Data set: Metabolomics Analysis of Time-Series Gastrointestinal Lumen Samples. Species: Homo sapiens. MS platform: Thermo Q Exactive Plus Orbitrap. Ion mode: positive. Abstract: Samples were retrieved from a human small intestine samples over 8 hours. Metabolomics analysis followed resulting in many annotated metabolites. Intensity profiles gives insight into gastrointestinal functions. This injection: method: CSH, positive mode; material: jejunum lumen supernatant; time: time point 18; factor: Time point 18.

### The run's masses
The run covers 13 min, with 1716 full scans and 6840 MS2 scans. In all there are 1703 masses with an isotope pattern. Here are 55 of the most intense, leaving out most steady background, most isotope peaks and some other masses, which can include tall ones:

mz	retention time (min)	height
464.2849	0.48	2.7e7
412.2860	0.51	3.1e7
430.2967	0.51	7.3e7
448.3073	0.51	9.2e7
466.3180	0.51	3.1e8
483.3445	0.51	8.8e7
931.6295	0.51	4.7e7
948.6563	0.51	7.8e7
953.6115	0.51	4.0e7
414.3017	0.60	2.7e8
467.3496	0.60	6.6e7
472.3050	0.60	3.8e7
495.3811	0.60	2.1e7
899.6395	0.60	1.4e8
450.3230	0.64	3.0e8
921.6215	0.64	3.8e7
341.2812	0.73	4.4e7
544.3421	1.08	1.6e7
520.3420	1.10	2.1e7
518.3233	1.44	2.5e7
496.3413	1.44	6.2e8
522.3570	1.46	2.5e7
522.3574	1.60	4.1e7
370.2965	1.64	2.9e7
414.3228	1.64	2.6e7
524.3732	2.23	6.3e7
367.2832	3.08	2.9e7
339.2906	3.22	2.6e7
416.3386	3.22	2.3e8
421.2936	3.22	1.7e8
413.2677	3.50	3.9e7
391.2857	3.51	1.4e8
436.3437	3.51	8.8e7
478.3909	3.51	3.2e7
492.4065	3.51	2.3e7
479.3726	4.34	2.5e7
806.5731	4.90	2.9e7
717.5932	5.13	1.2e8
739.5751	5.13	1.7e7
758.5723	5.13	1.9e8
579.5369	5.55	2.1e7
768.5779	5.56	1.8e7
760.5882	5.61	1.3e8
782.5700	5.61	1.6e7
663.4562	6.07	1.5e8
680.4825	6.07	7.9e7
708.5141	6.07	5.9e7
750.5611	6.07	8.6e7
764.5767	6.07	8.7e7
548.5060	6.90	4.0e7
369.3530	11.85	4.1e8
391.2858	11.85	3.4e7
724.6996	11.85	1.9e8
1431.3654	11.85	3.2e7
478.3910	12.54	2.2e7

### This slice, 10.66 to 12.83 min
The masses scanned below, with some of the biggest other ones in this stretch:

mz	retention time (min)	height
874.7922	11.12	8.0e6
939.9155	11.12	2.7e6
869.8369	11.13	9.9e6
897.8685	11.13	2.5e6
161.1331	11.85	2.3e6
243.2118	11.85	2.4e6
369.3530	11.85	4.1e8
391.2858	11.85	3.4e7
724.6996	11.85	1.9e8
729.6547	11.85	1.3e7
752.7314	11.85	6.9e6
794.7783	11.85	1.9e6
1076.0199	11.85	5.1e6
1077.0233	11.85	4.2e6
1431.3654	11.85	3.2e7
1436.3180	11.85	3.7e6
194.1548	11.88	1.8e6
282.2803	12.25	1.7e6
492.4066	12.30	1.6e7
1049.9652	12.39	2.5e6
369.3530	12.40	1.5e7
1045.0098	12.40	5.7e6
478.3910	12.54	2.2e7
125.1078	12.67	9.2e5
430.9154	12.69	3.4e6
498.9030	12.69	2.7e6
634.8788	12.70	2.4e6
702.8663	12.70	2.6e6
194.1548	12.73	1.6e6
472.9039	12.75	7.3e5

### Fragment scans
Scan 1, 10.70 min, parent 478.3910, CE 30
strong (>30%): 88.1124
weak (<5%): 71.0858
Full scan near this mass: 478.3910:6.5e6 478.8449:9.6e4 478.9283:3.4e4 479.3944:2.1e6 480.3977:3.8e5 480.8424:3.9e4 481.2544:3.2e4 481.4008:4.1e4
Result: Composition C29H52NO4+; not identified further. Confidence 0.92. Likely class: Steroids and steroid derivatives.
Peaks:
88.1124 C5H14N+

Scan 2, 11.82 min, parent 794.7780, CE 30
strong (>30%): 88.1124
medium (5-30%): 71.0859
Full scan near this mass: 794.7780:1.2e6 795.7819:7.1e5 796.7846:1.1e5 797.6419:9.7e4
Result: Ion formula probably C54H100NO2+. Confidence 0.50.
Peaks:
71.0859 C5H11+
88.1124 C5H14N+

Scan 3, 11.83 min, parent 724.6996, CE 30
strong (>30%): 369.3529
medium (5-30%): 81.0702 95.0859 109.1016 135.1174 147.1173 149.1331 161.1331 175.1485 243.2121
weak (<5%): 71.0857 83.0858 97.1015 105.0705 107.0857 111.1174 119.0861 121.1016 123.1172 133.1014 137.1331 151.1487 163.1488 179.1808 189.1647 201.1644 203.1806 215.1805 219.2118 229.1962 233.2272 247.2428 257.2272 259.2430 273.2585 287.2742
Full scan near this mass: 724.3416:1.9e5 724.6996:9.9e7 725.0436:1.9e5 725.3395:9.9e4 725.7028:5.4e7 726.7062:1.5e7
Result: CE 22:1, C49H86O2, [M+NH4]+; cholesteryl ester by its class-specific fragments.
Peaks:
81.0702 C6H9+
95.0859 C7H11+
109.1016 C8H13+
121.1016 C9H13+
123.1172 C9H15+
133.1014 C10H13+
135.1174 C10H15+
147.1173 C11H15+
149.1331 C11H17+
161.1331 C12H17+
175.1485 C13H19+
189.1647 C14H21+
215.1805 C16H23+
243.2121 C18H27+
369.3529 C27H45+

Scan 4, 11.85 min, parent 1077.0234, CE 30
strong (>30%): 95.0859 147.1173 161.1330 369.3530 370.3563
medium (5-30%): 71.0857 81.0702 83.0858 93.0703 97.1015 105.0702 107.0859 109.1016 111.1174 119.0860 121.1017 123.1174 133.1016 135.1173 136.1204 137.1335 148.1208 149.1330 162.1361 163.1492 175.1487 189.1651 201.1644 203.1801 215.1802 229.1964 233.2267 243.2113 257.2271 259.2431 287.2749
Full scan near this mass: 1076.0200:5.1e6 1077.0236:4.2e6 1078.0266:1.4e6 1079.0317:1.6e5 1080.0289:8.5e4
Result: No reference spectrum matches. Formula: undetermined. Fragments with one fitting formula: 161.1330 C12H17+, 149.1330 C11H17+, 147.1173 C11H15+, 135.1173 C10H15+, 133.1016 C10H13+, 123.1174 C9H15+, 121.1017 C9H13+, 119.0860 C9H11+, 111.1174 C8H15+, 109.1016 C8H13+, 107.0859 C8H11+, 105.0702 C8H9+, 97.1015 C7H13+, 95.0859 C7H11+, 93.0703 C7H9+, 83.0858 C6H11+, 81.0702 C6H9+, 71.0857 C5H11+.

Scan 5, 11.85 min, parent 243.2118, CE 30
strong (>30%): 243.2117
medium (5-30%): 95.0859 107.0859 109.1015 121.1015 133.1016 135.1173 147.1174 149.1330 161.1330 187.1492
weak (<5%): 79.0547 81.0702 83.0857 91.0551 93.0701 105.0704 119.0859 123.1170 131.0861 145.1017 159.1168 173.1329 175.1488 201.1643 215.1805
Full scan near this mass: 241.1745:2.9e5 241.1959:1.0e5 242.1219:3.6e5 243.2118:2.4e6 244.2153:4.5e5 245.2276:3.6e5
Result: Composition C18H27+; not identified further. Confidence 1.00.
Peaks:
79.0547 C6H7+
81.0702 C6H9+
83.0857 C6H11+
93.0701 C7H9+
95.0859 C7H11+
105.0704 C8H9+
107.0859 C8H11+
109.1015 C8H13+
119.0859 C9H11+
121.1015 C9H13+
123.1170 C9H15+
131.0861 C10H11+
133.1016 C10H13+
135.1173 C10H15+
145.1017 C11H13+
147.1174 C11H15+
149.1330 C11H17+
159.1168 C12H15+
161.1330 C12H17+
173.1329 C13H17+
175.1488 C13H19+
187.1492 C14H19+
201.1643 C15H21+
215.1805 C16H23+
243.2117 C18H27+ precursor

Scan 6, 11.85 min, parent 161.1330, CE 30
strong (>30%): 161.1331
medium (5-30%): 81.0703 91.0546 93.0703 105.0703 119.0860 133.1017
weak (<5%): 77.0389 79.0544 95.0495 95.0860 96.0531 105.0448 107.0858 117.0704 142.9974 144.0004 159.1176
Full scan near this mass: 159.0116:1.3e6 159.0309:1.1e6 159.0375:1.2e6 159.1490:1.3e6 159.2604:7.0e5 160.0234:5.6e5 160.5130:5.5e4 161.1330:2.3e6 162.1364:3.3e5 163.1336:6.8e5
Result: Appears at about the same time as scan 3, which has this ion among its fragments, so it may be a piece formed before the scan. Without that clue: Composition C12H17+; not identified further. Confidence 0.99.
Peaks:
79.0544 C6H7+
81.0703 C6H9+
91.0546 C7H7+
93.0703 C7H9+
95.0860 C7H11+
105.0703 C8H9+
107.0858 C8H11+
119.0860 C9H11+
133.1017 C10H13+
161.1331 C12H17+ precursor

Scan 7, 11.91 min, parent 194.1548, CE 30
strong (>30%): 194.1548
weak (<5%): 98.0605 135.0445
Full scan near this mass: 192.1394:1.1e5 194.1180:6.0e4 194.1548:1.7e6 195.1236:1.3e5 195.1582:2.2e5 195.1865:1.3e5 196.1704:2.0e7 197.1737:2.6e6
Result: Ion formula probably C12H20NO+. Confidence 0.63.
Peaks:
98.0605 C5H8NO+
194.1548 C12H20NO+ precursor

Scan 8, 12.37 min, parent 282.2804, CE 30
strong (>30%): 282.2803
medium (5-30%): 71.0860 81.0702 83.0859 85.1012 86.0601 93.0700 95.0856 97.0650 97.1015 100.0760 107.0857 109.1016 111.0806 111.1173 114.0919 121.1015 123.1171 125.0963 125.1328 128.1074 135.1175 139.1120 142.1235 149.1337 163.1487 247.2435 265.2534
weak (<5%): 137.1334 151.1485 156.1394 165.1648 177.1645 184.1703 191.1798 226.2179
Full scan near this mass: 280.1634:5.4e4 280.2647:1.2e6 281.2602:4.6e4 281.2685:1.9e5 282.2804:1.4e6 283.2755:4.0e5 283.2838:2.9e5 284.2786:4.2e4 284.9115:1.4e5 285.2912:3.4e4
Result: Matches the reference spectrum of FA 18:1 amide: C18H35NO, ion [M+H]+.
Peaks:
81.0702 C6H9+
83.0859 C6H11+
85.1012 C6H13+
86.0601 C4H8NO+
93.0700 C7H9+
95.0856 C7H11+
97.0650 C6H9O+
97.1015 C7H13+
100.0760 C5H10NO+
107.0857 C8H11+
109.1016 C8H13+
111.0806 C7H11O+
111.1173 C8H15+
114.0919 C6H12NO+
121.1015 C9H13+
123.1171 C9H15+
125.0963 C8H13O+
125.1328 C9H17+
128.1074 C7H14NO+
135.1175 C10H15+
137.1334 C10H17+
139.1120 C9H15O+
142.1235 C8H16NO+
149.1337 C11H17+
151.1485 C11H19+
156.1394 C9H18NO+
165.1648 C12H21+
184.1703 C11H22NO+
226.2179 C14H28NO+
247.2435 C18H31+
265.2534 C18H33O+
282.2803 C18H36NO+ precursor

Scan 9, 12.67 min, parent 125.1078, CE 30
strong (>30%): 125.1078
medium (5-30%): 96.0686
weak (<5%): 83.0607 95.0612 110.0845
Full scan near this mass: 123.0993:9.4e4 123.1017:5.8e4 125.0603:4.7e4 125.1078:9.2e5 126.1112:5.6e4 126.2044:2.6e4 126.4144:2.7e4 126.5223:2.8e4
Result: Composition C7H13N2+; not identified further. Confidence 0.99.
Peaks:
83.0607 C4H7N2+
125.1078 C7H13N2+ precursor

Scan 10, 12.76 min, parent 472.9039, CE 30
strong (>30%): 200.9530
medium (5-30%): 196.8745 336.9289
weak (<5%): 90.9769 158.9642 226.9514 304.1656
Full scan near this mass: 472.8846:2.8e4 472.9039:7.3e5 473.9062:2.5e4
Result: Likely inorganic or metal-containing ion. Confidence 0.80.

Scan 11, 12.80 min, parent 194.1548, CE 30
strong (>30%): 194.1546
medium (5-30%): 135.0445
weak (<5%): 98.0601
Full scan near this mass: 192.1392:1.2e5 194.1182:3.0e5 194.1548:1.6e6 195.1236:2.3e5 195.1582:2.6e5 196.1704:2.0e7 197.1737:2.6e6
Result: Composition C12H20NO+; not identified further. This scan alone may not settle the call.

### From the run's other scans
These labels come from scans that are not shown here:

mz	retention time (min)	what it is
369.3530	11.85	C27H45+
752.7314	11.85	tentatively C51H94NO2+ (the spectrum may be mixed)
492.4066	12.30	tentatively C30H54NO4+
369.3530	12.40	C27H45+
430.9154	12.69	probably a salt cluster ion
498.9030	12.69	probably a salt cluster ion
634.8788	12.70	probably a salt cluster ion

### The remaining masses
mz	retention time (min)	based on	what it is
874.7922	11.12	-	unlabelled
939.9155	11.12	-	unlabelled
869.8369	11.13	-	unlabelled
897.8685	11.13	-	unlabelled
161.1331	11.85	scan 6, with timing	C12H17+, probably an in-source fragment of the molecule that gives 724.6996 (CE 22:1)
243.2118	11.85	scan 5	C18H27+
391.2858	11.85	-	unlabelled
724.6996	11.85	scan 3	CE 22:1, C49H86O2 [M+NH4]+
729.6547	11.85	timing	probably [M+Na]+ of the molecule that gives 724.6996 (CE 22:1)
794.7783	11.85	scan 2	tentatively C54H100NO2+
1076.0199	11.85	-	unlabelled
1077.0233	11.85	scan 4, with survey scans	probably an isotope peak of 1076.0199
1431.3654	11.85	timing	probably [2M+NH4]+ of the molecule that gives 724.6996 (CE 22:1)
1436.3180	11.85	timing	probably [2M+Na]+ of the molecule that gives 724.6996 (CE 22:1)
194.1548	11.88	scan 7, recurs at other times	tentatively C12H20NO+ (perhaps background, or a peak's tail)
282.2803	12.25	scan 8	putatively FA 18:1 amide, C18H35NO [M+H]+, usually a lab contaminant
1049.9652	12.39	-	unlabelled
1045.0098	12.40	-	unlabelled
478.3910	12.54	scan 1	C29H52NO4+
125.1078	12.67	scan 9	C7H13N2+
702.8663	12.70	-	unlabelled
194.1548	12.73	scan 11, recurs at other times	probably C12H20NO+ (perhaps background, or a peak's tail)
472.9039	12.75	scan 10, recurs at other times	probably an inorganic or metal-containing ion (perhaps background, or a peak's tail)

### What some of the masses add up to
- At 11.85 min, 5 masses probably come from one molecule, CE 22:1 (C49H86O2): 724.6996 [M+NH4]+, 729.6547 [M+Na]+, 1436.3180 [2M+Na]+, 1431.3654 [2M+NH4]+ and 161.1331 fragment.